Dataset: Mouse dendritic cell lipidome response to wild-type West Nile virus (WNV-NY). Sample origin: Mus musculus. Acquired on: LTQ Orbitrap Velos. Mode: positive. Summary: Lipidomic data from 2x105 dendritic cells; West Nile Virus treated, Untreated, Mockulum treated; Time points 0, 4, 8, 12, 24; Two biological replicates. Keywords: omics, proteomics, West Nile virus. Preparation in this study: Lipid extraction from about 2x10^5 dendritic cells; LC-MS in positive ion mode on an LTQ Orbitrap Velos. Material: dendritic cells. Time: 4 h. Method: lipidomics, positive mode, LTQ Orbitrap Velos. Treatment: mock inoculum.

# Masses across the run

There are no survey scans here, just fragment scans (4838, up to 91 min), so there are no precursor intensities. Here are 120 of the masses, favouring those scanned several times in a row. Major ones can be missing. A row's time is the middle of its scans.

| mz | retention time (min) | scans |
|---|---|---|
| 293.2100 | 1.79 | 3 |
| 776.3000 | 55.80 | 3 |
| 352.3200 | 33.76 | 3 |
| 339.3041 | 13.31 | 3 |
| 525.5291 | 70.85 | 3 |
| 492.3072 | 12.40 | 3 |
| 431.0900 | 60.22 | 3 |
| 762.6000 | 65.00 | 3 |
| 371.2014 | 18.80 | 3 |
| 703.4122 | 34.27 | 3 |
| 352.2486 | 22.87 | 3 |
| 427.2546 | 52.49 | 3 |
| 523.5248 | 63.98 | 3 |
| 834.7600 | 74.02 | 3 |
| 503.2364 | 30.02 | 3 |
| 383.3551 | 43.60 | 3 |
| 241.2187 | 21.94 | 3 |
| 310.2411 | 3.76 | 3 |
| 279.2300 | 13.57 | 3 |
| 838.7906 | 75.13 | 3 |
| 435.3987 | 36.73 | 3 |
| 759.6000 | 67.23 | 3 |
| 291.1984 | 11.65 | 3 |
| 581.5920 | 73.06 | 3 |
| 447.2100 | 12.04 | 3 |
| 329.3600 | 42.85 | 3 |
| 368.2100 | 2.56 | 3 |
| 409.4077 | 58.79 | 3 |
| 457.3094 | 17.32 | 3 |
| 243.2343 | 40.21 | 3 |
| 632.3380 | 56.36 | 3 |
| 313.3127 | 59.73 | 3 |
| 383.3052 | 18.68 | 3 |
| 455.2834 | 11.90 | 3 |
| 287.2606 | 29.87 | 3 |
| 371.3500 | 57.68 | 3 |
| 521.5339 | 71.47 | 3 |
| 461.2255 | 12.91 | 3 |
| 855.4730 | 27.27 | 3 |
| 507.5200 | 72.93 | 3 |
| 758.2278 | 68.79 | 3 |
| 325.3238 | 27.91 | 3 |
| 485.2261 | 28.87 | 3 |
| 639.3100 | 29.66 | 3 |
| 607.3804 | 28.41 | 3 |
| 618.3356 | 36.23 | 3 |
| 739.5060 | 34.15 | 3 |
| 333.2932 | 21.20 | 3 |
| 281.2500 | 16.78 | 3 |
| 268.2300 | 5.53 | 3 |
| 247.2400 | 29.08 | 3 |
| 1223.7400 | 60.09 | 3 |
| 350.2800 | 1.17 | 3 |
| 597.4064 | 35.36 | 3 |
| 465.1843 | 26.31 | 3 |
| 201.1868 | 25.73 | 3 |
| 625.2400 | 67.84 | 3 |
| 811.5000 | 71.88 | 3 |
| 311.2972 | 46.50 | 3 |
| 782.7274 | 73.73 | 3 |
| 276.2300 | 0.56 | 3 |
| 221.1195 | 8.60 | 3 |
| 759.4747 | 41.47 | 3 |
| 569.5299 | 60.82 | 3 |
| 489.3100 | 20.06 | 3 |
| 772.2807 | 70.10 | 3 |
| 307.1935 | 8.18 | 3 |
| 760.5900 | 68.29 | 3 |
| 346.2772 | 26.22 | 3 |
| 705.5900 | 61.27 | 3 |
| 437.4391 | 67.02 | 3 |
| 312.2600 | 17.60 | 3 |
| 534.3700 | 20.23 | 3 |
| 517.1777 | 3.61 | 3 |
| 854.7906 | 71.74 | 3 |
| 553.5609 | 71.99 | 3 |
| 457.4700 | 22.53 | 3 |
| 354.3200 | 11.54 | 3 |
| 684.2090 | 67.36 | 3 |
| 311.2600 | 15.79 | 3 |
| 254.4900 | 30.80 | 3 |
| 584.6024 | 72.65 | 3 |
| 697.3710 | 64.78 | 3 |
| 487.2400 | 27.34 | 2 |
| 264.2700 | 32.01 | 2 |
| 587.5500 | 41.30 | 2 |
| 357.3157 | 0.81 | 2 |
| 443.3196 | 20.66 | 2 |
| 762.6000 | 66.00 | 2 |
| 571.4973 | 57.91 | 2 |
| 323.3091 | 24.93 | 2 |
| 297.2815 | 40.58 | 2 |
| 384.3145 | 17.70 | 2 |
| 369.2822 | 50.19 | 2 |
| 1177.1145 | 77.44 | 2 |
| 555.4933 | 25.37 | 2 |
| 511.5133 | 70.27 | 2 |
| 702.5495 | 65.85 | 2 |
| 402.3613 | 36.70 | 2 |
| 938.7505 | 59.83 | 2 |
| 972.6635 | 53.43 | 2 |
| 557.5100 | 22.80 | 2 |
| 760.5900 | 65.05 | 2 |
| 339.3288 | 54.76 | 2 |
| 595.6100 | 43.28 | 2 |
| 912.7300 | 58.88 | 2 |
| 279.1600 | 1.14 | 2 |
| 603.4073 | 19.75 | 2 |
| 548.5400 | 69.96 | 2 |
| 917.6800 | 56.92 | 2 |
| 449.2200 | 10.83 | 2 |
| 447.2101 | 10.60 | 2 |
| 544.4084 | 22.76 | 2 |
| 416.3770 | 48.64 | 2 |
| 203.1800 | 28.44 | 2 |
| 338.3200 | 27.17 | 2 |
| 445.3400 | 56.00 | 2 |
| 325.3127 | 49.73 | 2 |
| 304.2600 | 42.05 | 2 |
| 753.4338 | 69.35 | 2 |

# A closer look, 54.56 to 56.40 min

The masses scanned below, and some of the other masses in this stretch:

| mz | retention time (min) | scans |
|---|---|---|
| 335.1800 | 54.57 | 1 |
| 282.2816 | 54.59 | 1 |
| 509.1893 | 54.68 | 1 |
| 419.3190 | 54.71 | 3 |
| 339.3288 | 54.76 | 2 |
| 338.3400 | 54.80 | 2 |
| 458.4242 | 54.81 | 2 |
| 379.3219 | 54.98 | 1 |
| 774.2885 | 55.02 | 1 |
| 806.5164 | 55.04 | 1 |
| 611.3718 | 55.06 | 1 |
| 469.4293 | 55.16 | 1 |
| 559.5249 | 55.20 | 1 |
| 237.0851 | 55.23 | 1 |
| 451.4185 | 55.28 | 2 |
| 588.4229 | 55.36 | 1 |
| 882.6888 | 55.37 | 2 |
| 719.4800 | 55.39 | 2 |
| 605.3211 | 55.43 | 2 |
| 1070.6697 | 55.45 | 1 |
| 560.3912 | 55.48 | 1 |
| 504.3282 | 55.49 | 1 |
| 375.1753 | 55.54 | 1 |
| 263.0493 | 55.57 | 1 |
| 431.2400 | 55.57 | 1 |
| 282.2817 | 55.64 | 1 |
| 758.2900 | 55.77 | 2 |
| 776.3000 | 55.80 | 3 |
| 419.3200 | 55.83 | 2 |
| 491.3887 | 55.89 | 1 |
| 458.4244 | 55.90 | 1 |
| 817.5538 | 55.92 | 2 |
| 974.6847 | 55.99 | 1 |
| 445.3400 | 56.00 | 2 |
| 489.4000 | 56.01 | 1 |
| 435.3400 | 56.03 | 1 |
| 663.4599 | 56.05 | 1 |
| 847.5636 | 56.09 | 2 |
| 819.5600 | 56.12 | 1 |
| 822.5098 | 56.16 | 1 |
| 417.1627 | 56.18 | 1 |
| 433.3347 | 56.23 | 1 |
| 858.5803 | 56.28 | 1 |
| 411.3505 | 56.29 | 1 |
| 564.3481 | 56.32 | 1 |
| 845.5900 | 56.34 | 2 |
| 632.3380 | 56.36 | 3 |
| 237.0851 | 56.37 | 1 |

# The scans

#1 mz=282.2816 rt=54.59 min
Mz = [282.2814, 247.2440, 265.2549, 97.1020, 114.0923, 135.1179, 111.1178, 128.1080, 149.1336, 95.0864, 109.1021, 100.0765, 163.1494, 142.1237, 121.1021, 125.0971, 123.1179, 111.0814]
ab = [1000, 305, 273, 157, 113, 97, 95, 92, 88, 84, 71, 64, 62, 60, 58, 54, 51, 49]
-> A weak lead: FA 18:1 amide, C18H35NO, [M+H]+.
Peaks: 95.0864 = C7H11+; 97.1020 = C7H13+; 100.0765 = C5H10NO+; 109.1021 = C8H13+; 111.0814 = C7H11O+; 111.1178 = C8H15+; 114.0923 = C6H12NO+; 121.1021 = C9H13+; 123.1179 = C9H15+; 125.0971 = C8H13O+; 128.1080 = C7H14NO+; 135.1179 = C10H15+; 142.1237 = C8H16NO+; 149.1336 = C11H17+; 247.2440 = C18H31+ (H2O + NH3 lost); 265.2549 = C18H33O+ (NH3 lost); 282.2814 = C18H36NO+ (precursor)

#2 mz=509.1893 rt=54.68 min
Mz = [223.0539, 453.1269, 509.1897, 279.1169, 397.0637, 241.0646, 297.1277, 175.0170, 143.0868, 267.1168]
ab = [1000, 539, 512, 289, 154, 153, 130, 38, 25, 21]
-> Likely metal adduct ion.

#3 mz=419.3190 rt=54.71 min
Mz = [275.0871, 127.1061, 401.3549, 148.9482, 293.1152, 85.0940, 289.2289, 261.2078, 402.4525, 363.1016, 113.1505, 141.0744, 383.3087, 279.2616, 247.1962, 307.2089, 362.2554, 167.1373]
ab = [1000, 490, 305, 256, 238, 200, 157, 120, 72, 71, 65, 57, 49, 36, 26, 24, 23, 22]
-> The ion is C26H43O4+. A better scan would help confirm this. Some main peaks are unassigned, so the spectrum may be mixed.

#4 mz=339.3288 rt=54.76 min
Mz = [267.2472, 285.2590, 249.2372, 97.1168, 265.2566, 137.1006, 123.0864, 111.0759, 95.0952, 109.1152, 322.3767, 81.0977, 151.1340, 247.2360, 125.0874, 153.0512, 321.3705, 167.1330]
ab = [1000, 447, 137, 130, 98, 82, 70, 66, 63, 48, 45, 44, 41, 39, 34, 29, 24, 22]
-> The ion is C22H43O2+. A better scan would help confirm this. Some main peaks are unassigned, so the spectrum may be mixed.

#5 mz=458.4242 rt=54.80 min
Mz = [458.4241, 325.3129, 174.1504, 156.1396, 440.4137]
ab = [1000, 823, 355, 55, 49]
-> Ion C27H56NO4+, likely [M+H]+ of C27H55NO4; structure open. Class: Fatty Acyls.
Peaks: 156.1396 = C9H18NO+; 174.1504 = C9H20NO2+; 325.3129 = C21H41O2+; 440.4137 = C27H54NO3+ (H2O lost); 458.4241 = C27H56NO4+ (precursor)
Ranked candidates for C27H55NO4 [M+H]+: CCCCCCCCCCCCCCCCCC(=O)OC(C)CN(CC(C)O)CC(C)O (in silico) 10%; none of these 90%

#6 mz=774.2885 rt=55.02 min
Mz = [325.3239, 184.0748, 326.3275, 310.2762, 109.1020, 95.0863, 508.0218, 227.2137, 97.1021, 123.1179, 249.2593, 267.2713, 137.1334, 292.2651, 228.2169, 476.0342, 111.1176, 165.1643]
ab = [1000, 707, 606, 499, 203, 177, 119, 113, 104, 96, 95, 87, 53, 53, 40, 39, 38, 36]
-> Fragments with one fitting formula: 137.1334 C10H17+, 123.1179 C9H15+, 109.1020 C8H13+, 97.1021 C7H13+, 95.0863 C7H11+.

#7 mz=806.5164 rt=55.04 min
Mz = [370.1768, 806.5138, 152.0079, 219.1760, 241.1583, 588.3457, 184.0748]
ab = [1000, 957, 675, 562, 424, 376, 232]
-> Tentatively CC(C)Cc1cc(Cn2c(=O)n(Cc3cc(CC(C)C)c(O)c(C(C)(C)C)c3)c(=O)n(Cc3cc(CC(C)C)c(O)c(C(C)(C)C)c3)c2=O)cc(C(C)(C)C)c1O or a related isomer (C48H69N3O6, [M+Na]+). Class: Benzene and substituted derivatives.
Peaks: 152.0079 = C3H3N3NaO3+; 184.0748 = C10H11NNaO+; 219.1760 = C15H23O+; 241.1583 = C15H22NaO+; 370.1768 = C18H25N3NaO4+; 806.5138 = C48H69N3NaO6+ (precursor)

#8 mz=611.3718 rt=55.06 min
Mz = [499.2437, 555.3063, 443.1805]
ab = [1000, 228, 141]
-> Ion formula probably C40H52O3P+. Class: Benzene and substituted derivatives.
Peaks: 443.1805 = C28H28O3P+; 499.2437 = C32H36O3P+; 555.3063 = C36H44O3P+ (C4H8 lost)
Ranked candidates for C40H51O3P [M+H]+: CC(C)(C)c1ccc(OP(Oc2ccc(-c3ccccc3)cc2)Oc2ccc(C(C)(C)C)cc2C(C)(C)C)c(C(C)(C)C)c1 (in silico) 10%; none of these 90%

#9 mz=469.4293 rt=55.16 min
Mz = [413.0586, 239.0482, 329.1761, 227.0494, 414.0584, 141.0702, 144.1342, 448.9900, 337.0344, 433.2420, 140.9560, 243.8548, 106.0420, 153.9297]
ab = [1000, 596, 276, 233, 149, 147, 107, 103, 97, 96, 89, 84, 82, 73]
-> Ion formula probably C29H57O4+. Another ion of the same compound would help confirm this.

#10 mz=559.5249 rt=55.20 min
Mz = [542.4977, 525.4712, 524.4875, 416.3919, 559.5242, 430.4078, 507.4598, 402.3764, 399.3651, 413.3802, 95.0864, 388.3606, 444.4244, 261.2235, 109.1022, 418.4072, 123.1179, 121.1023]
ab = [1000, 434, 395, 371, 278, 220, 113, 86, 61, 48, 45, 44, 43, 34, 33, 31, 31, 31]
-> Ion formula probably C36H67N2O2+.
Peaks: 95.0864 = C7H11+; 388.3606 = C26H46NO+; 399.3651 = C28H47O+; 402.3764 = C27H48NO+; 413.3802 = C29H49O+; 416.3919 = C28H50NO+; 430.4078 = C29H52NO+; 444.4244 = C30H54NO+; 524.4875 = C36H62NO+ (H2O + NH3 lost); 542.4977 = C36H64NO2+ (NH3 lost); 559.5242 = C36H67N2O2+ (precursor)

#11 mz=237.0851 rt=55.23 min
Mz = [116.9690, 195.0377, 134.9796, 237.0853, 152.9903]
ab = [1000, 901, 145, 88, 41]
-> Likely calcium adduct ion: CaC8H21O3S+.

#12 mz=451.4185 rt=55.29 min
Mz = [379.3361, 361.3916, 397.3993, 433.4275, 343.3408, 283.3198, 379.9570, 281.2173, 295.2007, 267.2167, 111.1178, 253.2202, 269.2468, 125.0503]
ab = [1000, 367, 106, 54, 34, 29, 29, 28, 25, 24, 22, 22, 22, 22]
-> The ion is C29H55O3+. A better scan would help confirm this. Some main peaks are unassigned, so the spectrum may be mixed.

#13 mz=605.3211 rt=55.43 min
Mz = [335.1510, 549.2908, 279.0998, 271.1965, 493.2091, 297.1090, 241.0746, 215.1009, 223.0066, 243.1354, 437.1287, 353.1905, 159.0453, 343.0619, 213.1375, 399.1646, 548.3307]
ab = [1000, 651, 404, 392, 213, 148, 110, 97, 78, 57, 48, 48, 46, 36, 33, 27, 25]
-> The ion is C33H51O6P2+. A better scan would help confirm this.

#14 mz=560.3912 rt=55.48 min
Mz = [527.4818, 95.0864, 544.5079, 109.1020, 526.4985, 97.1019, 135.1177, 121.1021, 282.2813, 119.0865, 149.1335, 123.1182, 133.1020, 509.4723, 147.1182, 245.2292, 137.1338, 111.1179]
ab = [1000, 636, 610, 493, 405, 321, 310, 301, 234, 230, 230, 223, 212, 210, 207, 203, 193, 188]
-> Fragments with one fitting formula: 149.1335 C11H17+, 147.1182 C11H15+, 137.1338 C10H17+, 135.1177 C10H15+, 133.1020 C10H13+, 123.1182 C9H15+, 121.1021 C9H13+, 119.0865 C9H11+, 111.1179 C8H15+, 109.1020 C8H13+, 97.1019 C7H13+, 95.0864 C7H11+.

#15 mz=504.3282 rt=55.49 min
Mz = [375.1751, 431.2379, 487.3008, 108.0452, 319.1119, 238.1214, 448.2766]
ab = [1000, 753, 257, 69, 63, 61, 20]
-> Ion formula probably C29H47NO4P+.
Peaks: 238.1214 = C9H21NO4P+; 319.1119 = C17H20O4P+; 375.1751 = C21H28O4P+; 431.2379 = C25H36O4P+ (C4H11N lost); 487.3008 = C29H44O4P+ (NH3 lost)
Ranked candidates for C29H43O4P [M+NH4]+: CC(C)(C)c1cc2c(c(C(C)(C)C)c1)OP(=O)(O)Oc1c(cc(C(C)(C)C)cc1C(C)(C)C)C2 47%; none of these 53%

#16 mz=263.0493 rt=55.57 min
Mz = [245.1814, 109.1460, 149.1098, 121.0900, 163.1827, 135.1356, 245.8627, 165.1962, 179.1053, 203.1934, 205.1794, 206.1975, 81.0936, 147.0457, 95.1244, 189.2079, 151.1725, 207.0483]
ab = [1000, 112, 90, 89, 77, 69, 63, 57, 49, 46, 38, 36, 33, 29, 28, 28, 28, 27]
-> Ion formula probably C13H12O4P+. A better scan would help confirm this. Some main peaks are unassigned, so the spectrum may be mixed.

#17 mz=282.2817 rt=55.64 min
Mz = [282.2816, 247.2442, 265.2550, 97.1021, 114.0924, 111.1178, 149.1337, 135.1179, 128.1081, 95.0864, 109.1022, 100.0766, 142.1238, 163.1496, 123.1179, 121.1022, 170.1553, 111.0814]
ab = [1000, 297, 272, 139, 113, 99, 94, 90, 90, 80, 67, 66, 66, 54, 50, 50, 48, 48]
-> A weak lead: FA 18:1 amide, C18H35NO, [M+H]+.
Peaks: 95.0864 = C7H11+; 97.1021 = C7H13+; 100.0766 = C5H10NO+; 109.1022 = C8H13+; 111.0814 = C7H11O+; 111.1178 = C8H15+; 114.0924 = C6H12NO+; 121.1022 = C9H13+; 123.1179 = C9H15+; 128.1081 = C7H14NO+; 135.1179 = C10H15+; 142.1238 = C8H16NO+; 149.1337 = C11H17+; 170.1553 = C10H20NO+; 247.2442 = C18H31+ (H2O + NH3 lost); 265.2550 = C18H33O+ (NH3 lost); 282.2816 = C18H36NO+ (precursor)

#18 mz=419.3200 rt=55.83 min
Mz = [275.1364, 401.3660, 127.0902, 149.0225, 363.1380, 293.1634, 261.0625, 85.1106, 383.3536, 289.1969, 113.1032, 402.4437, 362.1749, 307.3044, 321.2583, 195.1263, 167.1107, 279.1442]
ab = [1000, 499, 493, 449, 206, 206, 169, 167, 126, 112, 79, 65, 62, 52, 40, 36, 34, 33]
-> Ion formula probably C26H43O4+. A better scan would help confirm this. Some main peaks are unassigned, so the spectrum may be mixed.

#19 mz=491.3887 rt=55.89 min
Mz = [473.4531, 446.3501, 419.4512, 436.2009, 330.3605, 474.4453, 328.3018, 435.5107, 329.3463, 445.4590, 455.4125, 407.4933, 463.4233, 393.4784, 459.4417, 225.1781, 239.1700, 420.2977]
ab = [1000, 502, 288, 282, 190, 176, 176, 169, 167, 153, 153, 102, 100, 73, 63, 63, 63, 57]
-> Ion formula probably C29H51N2O4+. A better scan would help confirm this.

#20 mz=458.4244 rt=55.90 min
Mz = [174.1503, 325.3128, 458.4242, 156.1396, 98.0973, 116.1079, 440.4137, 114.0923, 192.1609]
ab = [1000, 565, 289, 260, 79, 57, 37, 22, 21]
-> Ion C27H56NO4+, likely [M+H]+ of C27H55NO4; structure open. Class: Fatty Acyls.
Peaks: 98.0973 = C6H12N+; 116.1079 = C6H14NO+; 156.1396 = C9H18NO+; 174.1503 = C9H20NO2+; 325.3128 = C21H41O2+; 458.4242 = C27H56NO4+ (precursor)
Ranked candidates for C27H55NO4 [M+H]+: CCCCCCCCCCCCCCCCCC(=O)OC(C)CN(CC(C)O)CC(C)O (in silico) 10%; none of these 90%

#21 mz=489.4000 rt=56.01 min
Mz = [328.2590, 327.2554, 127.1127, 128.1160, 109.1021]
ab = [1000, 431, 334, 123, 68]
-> Fragments with one fitting formula: 127.1127 C8H15O+, 109.1021 C8H13+.

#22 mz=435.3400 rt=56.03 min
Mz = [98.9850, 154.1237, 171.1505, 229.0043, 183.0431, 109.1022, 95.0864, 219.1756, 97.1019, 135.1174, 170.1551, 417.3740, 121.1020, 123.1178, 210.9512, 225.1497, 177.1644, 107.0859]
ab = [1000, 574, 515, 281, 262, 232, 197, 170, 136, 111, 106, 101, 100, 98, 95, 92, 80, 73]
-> Fragments with one fitting formula: 171.1505 C9H19N2O+, 170.1551 C10H20NO+, 154.1237 C9H16NO+, 135.1174 C10H15+, 123.1178 C9H15+, 121.1020 C9H13+, 109.1022 C8H13+, 107.0859 C8H11+, 97.1019 C7H13+, 95.0864 C7H11+.

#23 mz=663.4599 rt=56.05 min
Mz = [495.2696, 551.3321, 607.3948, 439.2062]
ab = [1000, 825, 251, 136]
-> Likely Tris(2,4-di-tert-butylphenyl)phosphate, CC(C)(C)c1ccc(OP(=O)(Oc2ccc(C(C)(C)C)cc2C(C)(C)C)Oc2ccc(C(C)(C)C)cc2C(C)(C)C)c(C(C)(C)C)c1 (C42H63O4P, [M+H]+). Class: Organic phosphoric acids and derivatives.
Peaks: 439.2062 = C26H32O4P+; 495.2696 = C30H40O4P+; 551.3321 = C34H48O4P+; 607.3948 = C38H56O4P+ (C4H8 lost)
Ranked candidates for C42H63O4P [M+H]+: Tris(2,4-di-tert-butylphenyl)phosphate, CC(C)(C)c1ccc(OP(=O)(Oc2ccc(C(C)(C)C)cc2C(C)(C)C)Oc2ccc(C(C)(C)C)cc2C(C)(C)C)c(C(C)(C)C)c1 80%; tris(3,5-ditert-butylphenyl) phosphate, CC(C)(C)c1cc(OP(=O)(Oc2cc(C(C)(C)C)cc(C(C)(C)C)c2)Oc2cc(C(C)(C)C)cc(C(C)(C)C)c2)cc(C(C)(C)C)c1 4%; none of these 16%

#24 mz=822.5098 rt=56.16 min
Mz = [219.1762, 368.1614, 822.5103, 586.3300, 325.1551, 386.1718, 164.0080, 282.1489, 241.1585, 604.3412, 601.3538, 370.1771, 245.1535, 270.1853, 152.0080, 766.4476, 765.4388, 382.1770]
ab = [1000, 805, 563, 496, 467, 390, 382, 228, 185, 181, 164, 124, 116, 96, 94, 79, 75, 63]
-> Ion C48H69N3NaO7+, likely [M+Na]+ of C48H69N3O7; structure open.
Peaks: 152.0080 = C3H3N3NaO3+; 164.0080 = C4H3N3NaO3+; 219.1762 = C15H23O+; 241.1585 = C15H22NaO+; 245.1535 = C14H22NaO2+; 270.1853 = C16H25NNaO+; 282.1489 = C16H21NNaO2+; 325.1551 = C17H22N2NaO3+; 368.1614 = C18H23N3NaO4+; 370.1771 = C18H25N3NaO4+; 382.1770 = C19H25N3NaO4+; 386.1718 = C18H25N3NaO5+; 601.3538 = C36H50NaO6+; 766.4476 = C44H61N3NaO7+ (C4H8 lost); 822.5103 = C48H69N3NaO7+ (precursor)
Ranked candidates for C48H69N3O7 [M+Na]+: CC(C)(C)c1cc(Cn2c(=O)n(Cc3cc(C(C)(C)C)c(O)c(C(C)(C)C)c3)c(=O)n(Cc3cc(C(C)(C)C)c(O)c(C(C)(C)CO)c3)c2=O)cc(C(C)(C)C)c1O (in silico) 7%; CC(C)(C)c1cc(Cn2c(=O)n(Cc3cc(C(C)(C)C)c(O)c(C(C)(C)C)c3)c(=O)n(C(O)c3cc(C(C)(C)C)c(O)c(C(C)(C)C)c3)c2=O)cc(C(C)(C)C)c1O (in silico) 4%; CC(C)(C)c1cc(Cn2c(=O)n(Cc3cc(C(C)(C)C)c(O)c(C(C)(C)C)c3)c(=O)n(Cc3cc(C(C)(C)C)c(O)c(C(C)(C)C)c3O)c2=O)cc(C(C)(C)C)c1O (in silico) 4%; none of these 85%

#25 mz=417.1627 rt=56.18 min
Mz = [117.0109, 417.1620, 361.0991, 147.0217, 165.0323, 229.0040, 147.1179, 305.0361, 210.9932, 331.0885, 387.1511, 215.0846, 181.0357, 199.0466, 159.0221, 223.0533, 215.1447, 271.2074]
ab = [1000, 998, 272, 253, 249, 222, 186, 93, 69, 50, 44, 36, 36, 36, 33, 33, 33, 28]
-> Tentatively CC(C)(C)c1ccc(OP2OCC3(COP(O)OC3)CO2)c(C(C)(C)C)c1 or a related isomer (C19H30O6P2, [M+H]+).
Peaks: 147.0217 = C5H8O3P+; 147.1179 = C11H15+; 210.9932 = C5H9O5P2+; 229.0040 = C5H11O6P2+; 305.0361 = C11H15O6P2+; 331.0885 = C14H21O5P2+ (C5H10O lost); 361.0991 = C15H23O6P2+ (C4H8 lost); 387.1511 = C18H29O5P2+ (CH2O lost); 417.1620 = C19H31O6P2+ (precursor)
Ranked candidates for C19H30O6P2 [M+H]+: CC(C)(C)c1ccc(OP2OCC3(COP(O)OC3)CO2)c(C(C)(C)C)c1 35%; CC(C)(C)c1cccc(C(C)(C)C)c1OP1OCC2(COP(O)OC2)CO1 (in silico) 3%; none of these 62%

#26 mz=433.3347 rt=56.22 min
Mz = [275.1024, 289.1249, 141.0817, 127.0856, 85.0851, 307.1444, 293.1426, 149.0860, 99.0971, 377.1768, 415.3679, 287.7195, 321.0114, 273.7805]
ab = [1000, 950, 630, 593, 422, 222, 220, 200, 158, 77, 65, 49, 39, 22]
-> Ion formula probably C25H46NaO4+. Another ion of the same compound would help confirm this. Some main peaks are unassigned, so the spectrum may be mixed.

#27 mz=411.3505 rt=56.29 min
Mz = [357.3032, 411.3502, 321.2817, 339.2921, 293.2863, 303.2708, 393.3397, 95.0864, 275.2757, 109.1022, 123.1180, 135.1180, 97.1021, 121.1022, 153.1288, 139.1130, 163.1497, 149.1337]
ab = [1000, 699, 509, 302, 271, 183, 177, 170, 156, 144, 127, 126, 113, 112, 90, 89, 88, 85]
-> Ion formula probably C25H47O4+.
Peaks: 95.0864 = C7H11+; 97.1021 = C7H13+; 109.1022 = C8H13+; 121.1022 = C9H13+; 123.1180 = C9H15+; 135.1180 = C10H15+; 139.1130 = C9H15O+; 149.1337 = C11H17+; 153.1288 = C10H17O+; 163.1497 = C12H19+; 275.2757 = C20H35+; 293.2863 = C20H37O+; 321.2817 = C21H37O2+ (C4H10O2 lost); 339.2921 = C21H39O3+ (C4H8O lost); 357.3032 = C21H41O4+ (C4H6 lost); 393.3397 = C25H45O3+ (H2O lost); 411.3502 = C25H47O4+ (precursor)

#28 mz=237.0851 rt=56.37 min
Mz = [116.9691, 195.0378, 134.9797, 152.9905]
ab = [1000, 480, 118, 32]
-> Likely calcium adduct ion: CaC8H21O3S+.

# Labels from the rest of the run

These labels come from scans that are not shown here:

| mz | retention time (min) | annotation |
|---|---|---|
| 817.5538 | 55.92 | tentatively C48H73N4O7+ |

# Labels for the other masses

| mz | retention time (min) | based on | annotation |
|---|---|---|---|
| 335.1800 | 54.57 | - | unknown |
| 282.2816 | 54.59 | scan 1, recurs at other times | tentatively FA 18:1 amide, C18H35NO [M+H]+, usually a lab contaminant (perhaps background, or a peak's tail) |
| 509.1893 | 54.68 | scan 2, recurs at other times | probably a metal adduct ion (perhaps background, or a peak's tail) |
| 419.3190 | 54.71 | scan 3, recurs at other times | probably C26H43O4+ (the spectrum may be mixed) (perhaps background, or a peak's tail) |
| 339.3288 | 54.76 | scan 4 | probably C22H43O2+ (the spectrum may be mixed) |
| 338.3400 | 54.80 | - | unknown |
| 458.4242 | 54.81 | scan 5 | probably C27H55NO4 [M+H]+ |
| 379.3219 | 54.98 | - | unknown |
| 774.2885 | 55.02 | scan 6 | unknown |
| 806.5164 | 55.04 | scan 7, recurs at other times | tentatively CC(C)Cc1cc(Cn2c(=O)n(Cc3cc(CC(C)C)c(O)c(C(C)(C)C)c3)c(=O)n(Cc3cc(CC(C)C)c(O)c(C(C)(C)C)c3)c2=O)cc(C(C)(C)C)c1O or an isomer, C48H69N3O6 [M+Na]+, usually a lab contaminant (perhaps background, or a peak's tail) |
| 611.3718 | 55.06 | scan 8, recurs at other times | tentatively C40H52O3P+ (perhaps background, or a peak's tail) |
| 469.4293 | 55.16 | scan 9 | tentatively C29H57O4+ |
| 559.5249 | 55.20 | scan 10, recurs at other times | tentatively C36H67N2O2+ (perhaps background, or a peak's tail) |
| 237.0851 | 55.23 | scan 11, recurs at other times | probably a calcium adduct ion (perhaps background, or a peak's tail) |
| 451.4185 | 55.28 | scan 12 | probably C29H55O3+ (the spectrum may be mixed) |
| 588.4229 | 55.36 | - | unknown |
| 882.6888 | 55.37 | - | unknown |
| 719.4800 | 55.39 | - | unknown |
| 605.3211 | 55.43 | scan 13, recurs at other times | probably C33H51O6P2+ (perhaps background, or a peak's tail) |
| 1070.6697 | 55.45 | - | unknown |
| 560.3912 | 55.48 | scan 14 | unknown |
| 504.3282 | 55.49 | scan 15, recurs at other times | tentatively C29H47NO4P+ (perhaps background, or a peak's tail) |
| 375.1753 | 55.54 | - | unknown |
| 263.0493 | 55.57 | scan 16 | tentatively C13H12O4P+ (the spectrum may be mixed) |
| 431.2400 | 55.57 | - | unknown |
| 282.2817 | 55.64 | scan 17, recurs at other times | tentatively FA 18:1 amide, C18H35NO [M+H]+, usually a lab contaminant (perhaps background, or a peak's tail) |
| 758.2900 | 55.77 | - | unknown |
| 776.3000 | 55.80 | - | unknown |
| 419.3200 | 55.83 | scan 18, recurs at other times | tentatively C26H43O4+ (the spectrum may be mixed) (perhaps background, or a peak's tail) |
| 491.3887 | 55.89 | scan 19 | tentatively C29H51N2O4+ |
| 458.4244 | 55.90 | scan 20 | probably C27H55NO4 [M+H]+ |
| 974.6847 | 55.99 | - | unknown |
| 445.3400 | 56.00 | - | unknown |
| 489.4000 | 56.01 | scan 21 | unknown |
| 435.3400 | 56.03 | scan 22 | unknown |
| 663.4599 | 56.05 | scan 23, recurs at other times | likely Tris(2,4-di-tert-butylphenyl)phosphate, C42H63O4P [M+H]+, usually a lab contaminant (perhaps background, or a peak's tail) |
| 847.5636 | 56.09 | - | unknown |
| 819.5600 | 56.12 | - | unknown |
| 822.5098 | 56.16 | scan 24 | probably C48H69N3O7 [M+Na]+ |
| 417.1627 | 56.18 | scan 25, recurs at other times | tentatively CC(C)(C)c1ccc(OP2OCC3(COP(O)OC3)CO2)c(C(C)(C)C)c1 or an isomer, C19H30O6P2 [M+H]+, usually a lab contaminant (perhaps background, or a peak's tail) |
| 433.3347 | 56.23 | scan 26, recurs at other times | tentatively C25H46NaO4+ (the spectrum may be mixed) (perhaps background, or a peak's tail) |
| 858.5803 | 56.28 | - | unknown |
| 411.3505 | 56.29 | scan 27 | tentatively C25H47O4+ |
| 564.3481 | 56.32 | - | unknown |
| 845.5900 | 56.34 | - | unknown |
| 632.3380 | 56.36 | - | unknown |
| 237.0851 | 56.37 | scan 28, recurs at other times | probably a calcium adduct ion (perhaps background, or a peak's tail) |